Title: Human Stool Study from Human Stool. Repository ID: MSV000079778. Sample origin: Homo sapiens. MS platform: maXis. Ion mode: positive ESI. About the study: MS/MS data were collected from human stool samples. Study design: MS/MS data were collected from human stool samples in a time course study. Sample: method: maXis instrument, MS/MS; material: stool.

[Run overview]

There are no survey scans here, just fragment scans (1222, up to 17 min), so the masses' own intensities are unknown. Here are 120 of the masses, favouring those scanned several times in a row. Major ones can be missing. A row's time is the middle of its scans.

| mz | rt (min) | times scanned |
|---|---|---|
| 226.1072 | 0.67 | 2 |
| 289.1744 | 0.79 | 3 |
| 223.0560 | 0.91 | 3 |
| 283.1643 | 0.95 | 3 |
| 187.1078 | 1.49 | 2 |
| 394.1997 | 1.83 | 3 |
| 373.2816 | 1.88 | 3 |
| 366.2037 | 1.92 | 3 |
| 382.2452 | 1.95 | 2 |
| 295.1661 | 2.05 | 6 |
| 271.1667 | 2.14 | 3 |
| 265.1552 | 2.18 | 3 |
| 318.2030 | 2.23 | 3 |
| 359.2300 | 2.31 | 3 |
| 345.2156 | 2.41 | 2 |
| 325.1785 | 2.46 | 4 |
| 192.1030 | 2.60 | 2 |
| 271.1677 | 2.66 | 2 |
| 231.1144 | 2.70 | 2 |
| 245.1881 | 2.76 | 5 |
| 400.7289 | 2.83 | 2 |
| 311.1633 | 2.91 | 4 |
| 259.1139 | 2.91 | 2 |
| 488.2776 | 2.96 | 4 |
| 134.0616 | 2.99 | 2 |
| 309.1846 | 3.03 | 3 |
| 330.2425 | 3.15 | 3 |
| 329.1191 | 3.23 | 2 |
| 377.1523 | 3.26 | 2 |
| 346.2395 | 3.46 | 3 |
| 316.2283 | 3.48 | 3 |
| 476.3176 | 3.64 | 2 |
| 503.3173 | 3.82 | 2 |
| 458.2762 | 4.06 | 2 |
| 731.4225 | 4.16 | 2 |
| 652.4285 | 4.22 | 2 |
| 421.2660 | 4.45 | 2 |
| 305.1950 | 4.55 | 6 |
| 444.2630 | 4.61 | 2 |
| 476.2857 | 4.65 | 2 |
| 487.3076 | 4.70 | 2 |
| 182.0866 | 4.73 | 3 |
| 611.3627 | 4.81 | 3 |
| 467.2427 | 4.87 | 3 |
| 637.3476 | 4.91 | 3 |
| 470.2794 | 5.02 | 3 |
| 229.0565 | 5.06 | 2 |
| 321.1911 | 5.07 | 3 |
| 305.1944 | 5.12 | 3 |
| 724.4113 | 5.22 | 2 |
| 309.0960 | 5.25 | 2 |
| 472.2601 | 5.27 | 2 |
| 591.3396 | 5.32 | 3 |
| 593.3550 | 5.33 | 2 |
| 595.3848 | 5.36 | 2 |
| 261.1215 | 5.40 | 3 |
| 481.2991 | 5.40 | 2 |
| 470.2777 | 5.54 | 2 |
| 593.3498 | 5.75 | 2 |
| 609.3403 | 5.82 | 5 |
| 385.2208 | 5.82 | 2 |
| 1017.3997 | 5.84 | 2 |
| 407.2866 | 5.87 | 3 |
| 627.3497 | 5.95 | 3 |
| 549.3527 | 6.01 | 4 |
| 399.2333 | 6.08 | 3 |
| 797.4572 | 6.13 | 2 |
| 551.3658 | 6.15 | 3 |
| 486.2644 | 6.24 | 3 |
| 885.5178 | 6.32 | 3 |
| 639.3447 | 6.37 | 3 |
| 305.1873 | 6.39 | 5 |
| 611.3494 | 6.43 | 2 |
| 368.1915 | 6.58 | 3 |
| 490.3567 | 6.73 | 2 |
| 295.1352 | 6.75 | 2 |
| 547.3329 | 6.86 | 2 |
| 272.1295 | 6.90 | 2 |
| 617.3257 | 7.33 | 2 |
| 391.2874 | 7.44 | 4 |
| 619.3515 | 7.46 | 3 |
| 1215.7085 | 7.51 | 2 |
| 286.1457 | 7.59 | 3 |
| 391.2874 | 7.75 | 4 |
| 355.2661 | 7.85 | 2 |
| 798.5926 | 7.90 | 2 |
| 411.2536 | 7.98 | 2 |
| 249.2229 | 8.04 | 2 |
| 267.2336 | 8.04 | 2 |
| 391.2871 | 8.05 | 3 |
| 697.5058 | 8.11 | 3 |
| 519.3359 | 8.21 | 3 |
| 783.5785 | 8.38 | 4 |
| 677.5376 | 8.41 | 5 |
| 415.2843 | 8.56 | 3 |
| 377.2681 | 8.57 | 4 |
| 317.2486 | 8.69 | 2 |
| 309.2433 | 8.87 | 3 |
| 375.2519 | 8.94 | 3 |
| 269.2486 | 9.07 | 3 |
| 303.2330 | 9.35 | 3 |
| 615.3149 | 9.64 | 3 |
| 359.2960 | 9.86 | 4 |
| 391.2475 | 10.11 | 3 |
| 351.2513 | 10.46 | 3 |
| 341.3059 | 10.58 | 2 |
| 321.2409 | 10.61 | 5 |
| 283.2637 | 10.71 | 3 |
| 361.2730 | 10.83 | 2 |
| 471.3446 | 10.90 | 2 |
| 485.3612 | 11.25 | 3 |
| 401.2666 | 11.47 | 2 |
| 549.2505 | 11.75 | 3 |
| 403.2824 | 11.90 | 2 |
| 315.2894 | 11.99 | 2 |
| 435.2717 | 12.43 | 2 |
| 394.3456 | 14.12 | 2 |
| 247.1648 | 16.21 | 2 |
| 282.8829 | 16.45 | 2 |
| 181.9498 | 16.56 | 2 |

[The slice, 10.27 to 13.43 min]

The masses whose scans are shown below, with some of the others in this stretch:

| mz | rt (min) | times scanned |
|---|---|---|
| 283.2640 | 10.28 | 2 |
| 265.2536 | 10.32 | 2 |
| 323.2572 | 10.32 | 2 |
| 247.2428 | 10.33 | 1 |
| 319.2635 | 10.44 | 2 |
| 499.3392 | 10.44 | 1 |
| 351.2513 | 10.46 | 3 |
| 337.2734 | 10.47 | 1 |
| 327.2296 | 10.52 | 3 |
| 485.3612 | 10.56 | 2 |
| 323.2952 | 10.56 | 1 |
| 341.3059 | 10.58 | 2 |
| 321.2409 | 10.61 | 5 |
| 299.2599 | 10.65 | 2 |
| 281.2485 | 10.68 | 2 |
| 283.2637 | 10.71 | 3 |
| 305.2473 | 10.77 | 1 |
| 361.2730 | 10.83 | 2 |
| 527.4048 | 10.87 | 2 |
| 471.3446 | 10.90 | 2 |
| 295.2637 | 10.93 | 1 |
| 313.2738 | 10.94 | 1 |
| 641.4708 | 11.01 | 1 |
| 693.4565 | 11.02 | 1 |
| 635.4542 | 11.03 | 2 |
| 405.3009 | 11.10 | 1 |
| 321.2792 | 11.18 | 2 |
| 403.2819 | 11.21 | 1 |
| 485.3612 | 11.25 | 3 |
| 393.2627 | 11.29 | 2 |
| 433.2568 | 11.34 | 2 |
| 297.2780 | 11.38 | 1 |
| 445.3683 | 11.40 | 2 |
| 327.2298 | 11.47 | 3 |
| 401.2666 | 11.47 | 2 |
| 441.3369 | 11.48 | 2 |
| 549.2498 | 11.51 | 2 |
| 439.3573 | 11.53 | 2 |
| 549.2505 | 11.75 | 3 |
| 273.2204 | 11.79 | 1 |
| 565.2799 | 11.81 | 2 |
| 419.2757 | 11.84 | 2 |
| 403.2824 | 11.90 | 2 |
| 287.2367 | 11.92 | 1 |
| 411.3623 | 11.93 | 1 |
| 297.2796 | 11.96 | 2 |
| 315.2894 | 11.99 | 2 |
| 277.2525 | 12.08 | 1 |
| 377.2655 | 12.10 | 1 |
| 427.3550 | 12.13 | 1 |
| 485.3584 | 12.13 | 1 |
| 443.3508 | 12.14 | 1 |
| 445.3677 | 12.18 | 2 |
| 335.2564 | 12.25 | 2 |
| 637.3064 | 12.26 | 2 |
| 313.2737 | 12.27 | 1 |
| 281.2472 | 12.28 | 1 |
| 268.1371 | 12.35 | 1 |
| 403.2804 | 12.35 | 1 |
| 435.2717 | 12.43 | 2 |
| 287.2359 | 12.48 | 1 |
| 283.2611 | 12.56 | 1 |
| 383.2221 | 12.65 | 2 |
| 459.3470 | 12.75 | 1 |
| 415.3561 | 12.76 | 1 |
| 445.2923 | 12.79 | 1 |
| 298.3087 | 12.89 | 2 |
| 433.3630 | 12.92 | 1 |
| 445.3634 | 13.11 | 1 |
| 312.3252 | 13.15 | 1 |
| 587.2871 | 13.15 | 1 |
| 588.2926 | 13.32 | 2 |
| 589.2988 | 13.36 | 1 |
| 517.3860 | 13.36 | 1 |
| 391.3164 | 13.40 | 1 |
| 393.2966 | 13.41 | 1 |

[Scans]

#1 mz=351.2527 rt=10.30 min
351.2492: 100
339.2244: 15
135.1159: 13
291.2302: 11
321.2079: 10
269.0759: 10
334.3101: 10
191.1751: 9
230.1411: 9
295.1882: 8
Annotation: Ion formula probably C19H36NaO4+. Another ion of the same compound would help confirm this.

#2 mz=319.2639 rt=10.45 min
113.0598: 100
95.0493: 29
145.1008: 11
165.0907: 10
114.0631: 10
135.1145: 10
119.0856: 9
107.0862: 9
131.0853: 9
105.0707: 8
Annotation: The ion is C21H35O2+. Confidence 0.98.
Assigned peaks: 95.0493 C6H7O+; 105.0707 C8H9+; 107.0862 C8H11+; 113.0598 C6H9O2+; 119.0856 C9H11+; 131.0853 C10H11+; 145.1008 C11H13+; 165.0907 C10H13O2+

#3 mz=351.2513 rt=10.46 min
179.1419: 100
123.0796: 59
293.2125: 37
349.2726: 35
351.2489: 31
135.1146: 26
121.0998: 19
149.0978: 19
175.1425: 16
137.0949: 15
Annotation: Ion formula probably C19H36NaO4+. Another ion of the same compound would help confirm this. Confidence 0.74.
Assigned peaks: 123.0796 C8H11O+; 137.0949 C7H14NaO+; 351.2489 precursor

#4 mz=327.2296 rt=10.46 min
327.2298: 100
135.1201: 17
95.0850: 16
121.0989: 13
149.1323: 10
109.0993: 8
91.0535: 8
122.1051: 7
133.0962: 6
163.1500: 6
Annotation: The ion is C20H32NaO2+. Another ion of the same compound would help confirm this.

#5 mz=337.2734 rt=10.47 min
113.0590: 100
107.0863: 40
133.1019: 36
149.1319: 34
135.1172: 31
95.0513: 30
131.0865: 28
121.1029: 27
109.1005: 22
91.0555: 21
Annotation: Ion formula probably C21H37O3+. Confidence 0.84.
Assigned peaks: 91.0555 C7H7+; 107.0863 C8H11+; 109.1005 C8H13+; 113.0590 C6H9O2+; 131.0865 C10H11+; 133.1019 C10H13+; 135.1172 C10H15+; 149.1319 C11H17+
Ranked candidates for C21H36O3 [M+H]+: Pregnanetriol, CC(O)C1(O)CCC2C3CCC4CC(O)CCC4(C)C3CCC21C 0.26; none of these 0.74

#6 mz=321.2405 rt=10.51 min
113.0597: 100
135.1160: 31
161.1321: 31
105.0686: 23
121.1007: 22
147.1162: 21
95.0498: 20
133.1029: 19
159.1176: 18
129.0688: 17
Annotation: Ion formula probably C20H33O3+. Confidence 0.80.
Assigned peaks: 95.0498 C6H7O+; 113.0597 C6H9O2+; 121.1007 C9H13+; 129.0688 C10H9+; 135.1160 C10H15+; 147.1162 C11H15+; 159.1176 C12H15+; 161.1321 C12H17+

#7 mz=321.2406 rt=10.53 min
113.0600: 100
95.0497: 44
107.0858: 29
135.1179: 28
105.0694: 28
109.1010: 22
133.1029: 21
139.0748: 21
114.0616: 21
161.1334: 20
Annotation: Ion formula probably C20H33O3+. Confidence 0.80.
Assigned peaks: 95.0497 C6H7O+; 105.0694 C8H9+; 107.0858 C8H11+; 109.1010 C8H13+; 113.0600 C6H9O2+; 135.1179 C10H15+; 139.0748 C8H11O2+; 161.1334 C12H17+

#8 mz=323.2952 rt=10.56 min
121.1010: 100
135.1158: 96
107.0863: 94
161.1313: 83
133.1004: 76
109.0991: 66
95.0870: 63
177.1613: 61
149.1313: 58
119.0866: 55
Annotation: The ion is C21H39O2+.

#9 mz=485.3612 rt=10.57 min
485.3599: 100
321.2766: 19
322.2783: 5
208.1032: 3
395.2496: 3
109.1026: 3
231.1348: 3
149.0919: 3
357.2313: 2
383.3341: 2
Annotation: By mass alone: 149.0919 C5H13N2O3+. No confident formula. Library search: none.

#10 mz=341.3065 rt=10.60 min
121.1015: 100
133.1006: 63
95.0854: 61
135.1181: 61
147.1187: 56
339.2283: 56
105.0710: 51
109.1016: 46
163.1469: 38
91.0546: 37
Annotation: Ion formula probably C21H41O3+. Confidence 0.80.
Assigned peaks: 91.0546 C7H7+; 95.0854 C7H11+; 105.0710 C8H9+; 109.1016 C8H13+; 121.1015 C9H13+; 133.1006 C10H13+; 135.1181 C10H15+

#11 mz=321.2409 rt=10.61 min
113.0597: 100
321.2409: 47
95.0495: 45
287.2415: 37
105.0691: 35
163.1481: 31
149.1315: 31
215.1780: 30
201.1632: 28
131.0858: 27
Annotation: Ion formula probably C20H33O3+. A better scan would help confirm this. Confidence 0.66.
Assigned peaks: 95.0495 C6H7O+; 105.0691 C8H9+; 113.0597 C6H9O2+; 131.0858 C10H11+; 149.1315 C11H17+; 163.1481 C12H19+; 201.1632 C15H21+; 215.1780 C16H23+; 321.2409 precursor

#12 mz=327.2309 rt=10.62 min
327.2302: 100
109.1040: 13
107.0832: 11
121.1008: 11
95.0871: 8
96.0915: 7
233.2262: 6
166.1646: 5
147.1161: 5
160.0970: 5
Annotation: Ion formula probably C20H32NaO2+.

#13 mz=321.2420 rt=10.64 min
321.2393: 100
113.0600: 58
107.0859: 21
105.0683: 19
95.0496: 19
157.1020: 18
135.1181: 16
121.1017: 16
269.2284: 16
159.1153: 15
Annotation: [M+Na]+ of C18H34O3; best candidate, uncertain: 10-Oxooctadecanoic acid, CCCCCCCCC(=O)CCCCCCCCC(=O)O. Another ion of the same compound would help confirm this. Confidence 0.57.
Assigned peaks: 95.0496 C6H7O+; 107.0859 C8H11+; 113.0600 C6H9O2+; 121.1017 C9H13+; 135.1181 C10H15+; 321.2393 precursor

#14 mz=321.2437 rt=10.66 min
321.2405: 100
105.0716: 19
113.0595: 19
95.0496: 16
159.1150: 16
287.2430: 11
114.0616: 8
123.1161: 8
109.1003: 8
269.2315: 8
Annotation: The ion is C20H33O3+.

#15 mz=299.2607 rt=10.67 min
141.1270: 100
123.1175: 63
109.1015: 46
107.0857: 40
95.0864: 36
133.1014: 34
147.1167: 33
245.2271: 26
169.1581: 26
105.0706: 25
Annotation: Appears at about the same time as scan 13, and together they fit one molecule, C18H34O3, as [M+Na]+ there and [M+H]+ here. [M+H]+ of C18H34O3; best candidate, uncertain: 10-Oxooctadecanoic acid, CCCCCCCCC(=O)CCCCCCCCC(=O)O. Confidence 0.63. Class: Fatty Acyls.
Assigned peaks: 95.0864 C7H11+; 105.0706 C8H9+; 107.0857 C8H11+; 109.1015 C8H13+; 123.1175 C9H15+; 133.1014 C10H13+; 141.1270 C9H17O+; 147.1167 C11H15+; 169.1581 C11H21O+; 245.2271 C18H29+ (loss of 3 H2O)
Ranked candidates for C18H34O3 [M+H]+: 10-Oxooctadecanoic acid, CCCCCCCCC(=O)CCCCCCCCC(=O)O 0.63; FA 18:1+1O, CCCCCCCCC1OC1CCCCCCCC(=O)O 0.04; none of these 0.33

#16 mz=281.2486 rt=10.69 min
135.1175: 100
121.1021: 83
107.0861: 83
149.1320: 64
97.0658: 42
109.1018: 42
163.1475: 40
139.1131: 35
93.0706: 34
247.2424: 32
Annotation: Ion formula probably C18H33O2+. Confidence 0.76.
Assigned peaks: 93.0706 C7H9+; 97.0658 C6H9O+; 107.0861 C8H11+; 109.1018 C8H13+; 121.1021 C9H13+; 135.1175 C10H15+; 139.1131 C9H15O+; 149.1320 C11H17+; 163.1475 C12H19+

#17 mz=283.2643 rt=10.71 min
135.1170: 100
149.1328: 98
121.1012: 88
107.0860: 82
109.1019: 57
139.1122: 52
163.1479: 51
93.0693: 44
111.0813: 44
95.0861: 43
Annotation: Ion C18H35O2+, likely [M+H]+ of C18H34O2; structure open. Confidence 0.92.
Assigned peaks: 93.0693 C7H9+; 95.0861 C7H11+; 107.0860 C8H11+; 109.1019 C8H13+; 111.0813 C7H11O+; 121.1012 C9H13+; 135.1170 C10H15+; 139.1122 C9H15O+; 149.1328 C11H17+

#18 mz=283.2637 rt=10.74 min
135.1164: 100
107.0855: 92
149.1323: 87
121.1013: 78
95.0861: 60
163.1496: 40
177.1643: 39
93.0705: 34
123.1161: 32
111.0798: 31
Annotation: Ion C18H35O2+, likely [M+H]+ of C18H34O2; structure open. Confidence 0.85.
Assigned peaks: 93.0705 C7H9+; 95.0861 C7H11+; 107.0855 C8H11+; 111.0798 C7H11O+; 121.1013 C9H13+; 123.1161 C9H15+; 135.1164 C10H15+; 149.1323 C11H17+

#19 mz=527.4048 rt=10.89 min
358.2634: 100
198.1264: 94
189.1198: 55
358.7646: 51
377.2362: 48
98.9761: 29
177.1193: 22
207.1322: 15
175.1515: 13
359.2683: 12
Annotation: No confident formula. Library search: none.

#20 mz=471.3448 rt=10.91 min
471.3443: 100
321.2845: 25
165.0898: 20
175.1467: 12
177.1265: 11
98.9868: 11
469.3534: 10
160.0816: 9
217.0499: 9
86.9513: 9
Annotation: Ion formula probably C30H47O4+. A better scan would help confirm this.

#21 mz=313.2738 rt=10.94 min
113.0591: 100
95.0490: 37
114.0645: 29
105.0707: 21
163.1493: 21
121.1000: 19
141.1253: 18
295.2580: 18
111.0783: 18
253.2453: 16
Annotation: Ion formula probably C19H37O3+. Much of the strong signal is not assigned to this ion.

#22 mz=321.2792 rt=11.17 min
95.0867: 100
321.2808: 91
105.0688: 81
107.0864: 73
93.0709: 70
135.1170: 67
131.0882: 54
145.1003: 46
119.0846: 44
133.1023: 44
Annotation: Ion C21H37O2+, likely [M+H]+ of C21H36O2; structure open. Confidence 0.86.
Assigned peaks: 93.0709 C7H9+; 95.0867 C7H11+; 105.0688 C8H9+; 107.0864 C8H11+; 119.0846 C9H11+; 133.1023 C10H13+; 135.1170 C10H15+; 145.1003 C11H13+; 321.2808 precursor
Ranked candidates for C21H36O2 [M+H]+: pregnanediol, CC(O)C1CCC2C3CCC4CC(O)CCC4(C)C3CCC12C 0.20; bolasterone m, CC1CC2CC(O)CCC2(C)C2CCC3(C)C(CCC3(C)O)C12 0.06; CC12CCCC(CO)C1CCC1C2CCC2(C)C1CCC2(C)O 0.04; none of these 0.70

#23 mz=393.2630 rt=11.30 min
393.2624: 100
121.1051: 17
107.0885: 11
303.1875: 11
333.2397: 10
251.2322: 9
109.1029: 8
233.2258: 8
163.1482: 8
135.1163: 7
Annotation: Mass differences fit C2H4O2 to 333.2397. By mass alone: 163.1482 C12H19+. No confident formula. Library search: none.

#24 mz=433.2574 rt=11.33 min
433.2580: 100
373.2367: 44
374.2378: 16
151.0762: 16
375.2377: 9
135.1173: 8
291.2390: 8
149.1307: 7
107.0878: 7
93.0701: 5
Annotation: Ion formula probably C23H38NaO6+. Confidence 0.80.
Assigned peaks: 93.0701 C7H9+; 135.1173 C10H15+; 151.0762 C9H11O2+; 433.2580 precursor

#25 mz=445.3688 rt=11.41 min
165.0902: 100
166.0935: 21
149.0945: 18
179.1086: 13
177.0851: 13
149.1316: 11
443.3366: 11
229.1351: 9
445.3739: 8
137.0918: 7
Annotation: The ion is C29H49O3+. Confidence 0.95. Class: Prenol lipids.
Assigned peaks: 149.1316 C11H17+; 165.0902 C10H13O2+

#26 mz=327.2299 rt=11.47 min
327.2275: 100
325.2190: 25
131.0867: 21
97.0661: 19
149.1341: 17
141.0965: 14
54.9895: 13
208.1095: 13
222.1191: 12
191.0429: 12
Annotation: Ion formula probably C20H32NaO2+. A better scan would help confirm this. Much of the strong signal is not assigned to this ion.

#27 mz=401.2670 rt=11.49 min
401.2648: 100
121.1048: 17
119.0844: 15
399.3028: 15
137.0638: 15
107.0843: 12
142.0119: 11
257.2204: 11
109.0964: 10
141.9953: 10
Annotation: Ion formula probably C23H38NaO4+. A better scan would help confirm this.

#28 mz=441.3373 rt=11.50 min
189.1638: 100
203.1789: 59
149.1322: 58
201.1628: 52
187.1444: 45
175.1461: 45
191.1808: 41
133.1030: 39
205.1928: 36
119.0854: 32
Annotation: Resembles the [M+H-H2O]+ spectrum of Oleanolic acid (CC1(C)CCC2(C(=O)O)CCC3(C)C(=CCC4C5(C)CCC(O)C(C)(C)C5CCC43C)C2C1, m/z 439.3571); the precursor differs by +O -CH2. Ion formula C29H45O3+. The link is tentative.
Assigned peaks: 119.0854 C9H11+; 149.1322 C11H17+; 189.1638 C14H21+; 191.1808 C14H23+; 201.1628 C15H21+; 203.1789 C15H23+

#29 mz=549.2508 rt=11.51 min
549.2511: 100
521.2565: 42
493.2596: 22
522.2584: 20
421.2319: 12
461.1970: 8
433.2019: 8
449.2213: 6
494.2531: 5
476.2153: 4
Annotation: Ion formula probably C33H33N4O4+. Confidence 0.70.
Assigned peaks: 433.2019 C28H25N4O+; 461.1970 C29H25N4O2+ (loss of C4H8O2); 493.2596 C31H33N4O2+ (loss of C2O2); 521.2565 C32H33N4O3+ (loss of CO); 549.2511 precursor

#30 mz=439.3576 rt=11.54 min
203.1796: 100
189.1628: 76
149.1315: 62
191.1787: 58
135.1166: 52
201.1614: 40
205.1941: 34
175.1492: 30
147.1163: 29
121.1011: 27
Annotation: The ion is C30H47O2+. Confidence 1.00.
Assigned peaks: 121.1011 C9H13+; 135.1166 C10H15+; 147.1163 C11H15+; 149.1315 C11H17+; 175.1492 C13H19+; 189.1628 C14H21+; 191.1787 C14H23+; 203.1796 C15H23+; 205.1941 C15H25+

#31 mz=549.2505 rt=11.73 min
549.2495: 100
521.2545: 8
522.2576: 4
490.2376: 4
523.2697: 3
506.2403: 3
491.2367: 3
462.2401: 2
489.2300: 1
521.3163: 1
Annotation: Mass differences fit CO to 521.2545, C2H4O2 to 489.2300. No confident formula. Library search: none.

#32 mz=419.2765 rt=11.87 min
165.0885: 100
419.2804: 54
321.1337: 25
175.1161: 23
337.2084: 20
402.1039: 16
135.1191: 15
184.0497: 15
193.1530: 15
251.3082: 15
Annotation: No confident formula. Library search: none.

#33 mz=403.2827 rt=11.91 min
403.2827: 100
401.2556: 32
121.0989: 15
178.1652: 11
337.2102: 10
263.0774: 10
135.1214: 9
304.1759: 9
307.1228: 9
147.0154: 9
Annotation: Ion formula probably C25H39O4+. A better scan would help confirm this.

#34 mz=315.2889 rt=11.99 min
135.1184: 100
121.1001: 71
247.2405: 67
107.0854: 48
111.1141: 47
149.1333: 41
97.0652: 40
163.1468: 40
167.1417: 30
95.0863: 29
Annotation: Ion C19H39O3+, likely [M+H]+ of C19H38O3; structure open.

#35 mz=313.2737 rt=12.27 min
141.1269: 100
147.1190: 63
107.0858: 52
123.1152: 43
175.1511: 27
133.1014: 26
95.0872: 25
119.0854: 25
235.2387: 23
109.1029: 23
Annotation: The ion is C19H37O3+. A better scan would help confirm this. Much of the strong signal is not assigned to this ion.

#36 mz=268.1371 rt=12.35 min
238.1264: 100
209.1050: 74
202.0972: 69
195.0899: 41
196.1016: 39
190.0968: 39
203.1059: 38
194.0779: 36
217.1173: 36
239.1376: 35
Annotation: Mass differences fit CH2O to 238.1264. No confident formula. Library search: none.

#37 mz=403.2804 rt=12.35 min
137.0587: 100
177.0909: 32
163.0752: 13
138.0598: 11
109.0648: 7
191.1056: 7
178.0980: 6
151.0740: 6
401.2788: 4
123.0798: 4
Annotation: Formula candidates: C20H39N2O6+ 0.18. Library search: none.

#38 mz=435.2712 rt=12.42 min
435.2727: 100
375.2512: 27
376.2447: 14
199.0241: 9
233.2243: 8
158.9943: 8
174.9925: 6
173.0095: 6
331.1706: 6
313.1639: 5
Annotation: Ion formula probably C23H40NaO6+. A better scan would help confirm this.

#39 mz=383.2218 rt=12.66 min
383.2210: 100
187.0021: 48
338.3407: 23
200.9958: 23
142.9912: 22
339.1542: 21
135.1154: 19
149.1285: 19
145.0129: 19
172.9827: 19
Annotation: Ion formula probably C22H32NaO4+. Much of the strong signal is not assigned to this ion.

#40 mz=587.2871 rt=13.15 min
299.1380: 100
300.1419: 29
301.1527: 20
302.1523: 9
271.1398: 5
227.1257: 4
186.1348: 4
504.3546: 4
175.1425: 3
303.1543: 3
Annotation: Ion formula probably C33H39N4O6+. Confidence 0.55.
Assigned peaks: 271.1398 C11H19N4O4+; 299.1380 C17H19N2O3+
Ranked candidates for C33H38N4O6 [M+H]+: CC=C1C(=Cc2[nH]c(C=c3[nH]c(=CC4=NC(=O)C(CC)=C4C)c(C)c3CCC(=O)O)c(CCC(=O)O)c2C)N=C(O)C1C 0.14; C=Cc1c(CC2=NC(=O)C(CCC(=O)O)=C2C)[nH]c(Cc2[nH]c(CC3=NC(=O)C(CCC(=O)O)=C3C)c(C)c2CC)c1C 0.05; none of these 0.81

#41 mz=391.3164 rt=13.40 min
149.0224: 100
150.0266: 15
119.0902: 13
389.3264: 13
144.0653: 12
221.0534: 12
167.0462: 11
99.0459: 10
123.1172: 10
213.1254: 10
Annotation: By mass alone: 144.0653 C6H10NO3+, 123.1172 C9H15+. No confident formula. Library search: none.

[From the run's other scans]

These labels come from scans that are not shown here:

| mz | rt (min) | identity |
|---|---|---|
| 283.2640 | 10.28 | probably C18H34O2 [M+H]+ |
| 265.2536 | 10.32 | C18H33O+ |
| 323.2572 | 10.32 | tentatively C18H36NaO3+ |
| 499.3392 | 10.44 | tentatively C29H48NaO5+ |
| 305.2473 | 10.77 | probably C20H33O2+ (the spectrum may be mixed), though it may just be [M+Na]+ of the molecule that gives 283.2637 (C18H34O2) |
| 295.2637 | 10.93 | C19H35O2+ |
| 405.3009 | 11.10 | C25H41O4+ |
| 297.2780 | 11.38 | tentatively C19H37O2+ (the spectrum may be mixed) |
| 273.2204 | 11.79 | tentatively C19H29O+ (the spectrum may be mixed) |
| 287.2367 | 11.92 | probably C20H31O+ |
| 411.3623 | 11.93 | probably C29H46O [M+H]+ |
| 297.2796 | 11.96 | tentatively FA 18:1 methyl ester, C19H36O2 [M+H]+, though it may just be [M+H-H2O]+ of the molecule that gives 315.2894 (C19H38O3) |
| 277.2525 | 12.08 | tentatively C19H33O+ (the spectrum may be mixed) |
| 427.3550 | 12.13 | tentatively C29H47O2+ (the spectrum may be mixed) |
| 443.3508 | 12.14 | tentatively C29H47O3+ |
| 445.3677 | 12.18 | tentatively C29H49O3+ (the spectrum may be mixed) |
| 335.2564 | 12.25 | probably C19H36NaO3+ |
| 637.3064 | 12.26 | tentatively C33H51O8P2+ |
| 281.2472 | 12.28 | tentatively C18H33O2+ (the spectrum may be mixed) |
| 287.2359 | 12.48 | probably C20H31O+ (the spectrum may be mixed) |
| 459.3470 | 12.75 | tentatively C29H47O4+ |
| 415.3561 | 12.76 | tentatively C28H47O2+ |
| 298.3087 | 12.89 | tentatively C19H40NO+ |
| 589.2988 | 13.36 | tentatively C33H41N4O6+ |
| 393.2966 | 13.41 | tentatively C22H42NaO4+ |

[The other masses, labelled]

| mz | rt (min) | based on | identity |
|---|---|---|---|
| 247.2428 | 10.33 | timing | probably [M+H-2H2O]+ of the molecule that gives 283.2640 (C18H34O2) |
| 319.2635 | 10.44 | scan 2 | C21H35O2+ |
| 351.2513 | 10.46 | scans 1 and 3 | tentatively C19H36NaO4+ |
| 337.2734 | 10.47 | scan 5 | tentatively C21H37O3+ |
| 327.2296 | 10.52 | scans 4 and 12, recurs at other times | probably C20H32NaO2+ (perhaps background, or a peak's tail) |
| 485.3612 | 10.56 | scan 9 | unassigned |
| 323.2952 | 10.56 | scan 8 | probably C21H39O2+ |
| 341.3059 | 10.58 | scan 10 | tentatively C21H41O3+ |
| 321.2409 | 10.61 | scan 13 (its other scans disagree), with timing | probably [M+Na]+ of the molecule that gives 299.2599 (tentatively 10-Oxooctadecanoic acid) |
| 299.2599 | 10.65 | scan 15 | tentatively 10-Oxooctadecanoic acid, C18H34O3 [M+H]+ |
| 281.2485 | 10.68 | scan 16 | tentatively C18H33O2+ |
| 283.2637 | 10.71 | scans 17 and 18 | probably C18H34O2 [M+H]+ |
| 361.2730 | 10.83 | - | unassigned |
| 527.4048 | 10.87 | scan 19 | unassigned |
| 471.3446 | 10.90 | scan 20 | tentatively C30H47O4+ |
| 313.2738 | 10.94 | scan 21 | tentatively C19H37O3+ (the spectrum may be mixed) |
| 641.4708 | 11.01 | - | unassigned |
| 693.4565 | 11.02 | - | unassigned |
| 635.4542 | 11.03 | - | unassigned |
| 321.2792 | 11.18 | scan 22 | probably C21H36O2 [M+H]+ |
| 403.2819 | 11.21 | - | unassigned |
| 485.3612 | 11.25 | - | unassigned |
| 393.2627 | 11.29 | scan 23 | unassigned |
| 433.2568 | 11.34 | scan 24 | tentatively C23H38NaO6+ |
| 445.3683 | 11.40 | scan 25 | C29H49O3+ |
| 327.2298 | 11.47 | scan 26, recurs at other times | tentatively C20H32NaO2+ (the spectrum may be mixed) (perhaps background, or a peak's tail) |
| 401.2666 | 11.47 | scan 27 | tentatively C23H38NaO4+ |
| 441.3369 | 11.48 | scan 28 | C29H45O3+ |
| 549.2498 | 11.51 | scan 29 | tentatively C33H33N4O4+ |
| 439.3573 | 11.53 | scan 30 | C30H47O2+ |
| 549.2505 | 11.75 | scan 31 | unassigned |
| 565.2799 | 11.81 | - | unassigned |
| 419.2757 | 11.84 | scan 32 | unassigned |
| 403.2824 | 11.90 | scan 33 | tentatively C25H39O4+ |
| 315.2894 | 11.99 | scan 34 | probably C19H38O3 [M+H]+ |
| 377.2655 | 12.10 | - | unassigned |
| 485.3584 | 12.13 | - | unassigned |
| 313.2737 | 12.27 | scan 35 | probably C19H37O3+ (the spectrum may be mixed) |
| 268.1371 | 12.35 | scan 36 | unassigned |
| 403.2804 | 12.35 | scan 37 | unassigned |
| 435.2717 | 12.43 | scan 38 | tentatively C23H40NaO6+ |
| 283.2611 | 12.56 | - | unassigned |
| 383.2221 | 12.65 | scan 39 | tentatively C22H32NaO4+ (the spectrum may be mixed) |
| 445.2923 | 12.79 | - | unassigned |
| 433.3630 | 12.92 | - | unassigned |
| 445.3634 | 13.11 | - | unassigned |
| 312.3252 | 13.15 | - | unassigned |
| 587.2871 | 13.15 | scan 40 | tentatively C33H39N4O6+ |
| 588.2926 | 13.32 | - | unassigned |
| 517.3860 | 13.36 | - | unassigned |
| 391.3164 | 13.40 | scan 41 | unassigned |

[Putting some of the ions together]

- At 10.28 min, 2 masses probably come from one molecule, C18H34O2: 283.2640 [M+H]+ and 247.2428 [M+H-2H2O]+.
- At 10.65 min, 2 masses probably come from one molecule, tentatively 10-Oxooctadecanoic acid (C18H34O3): 299.2599 [M+H]+ and 321.2409 [M+Na]+.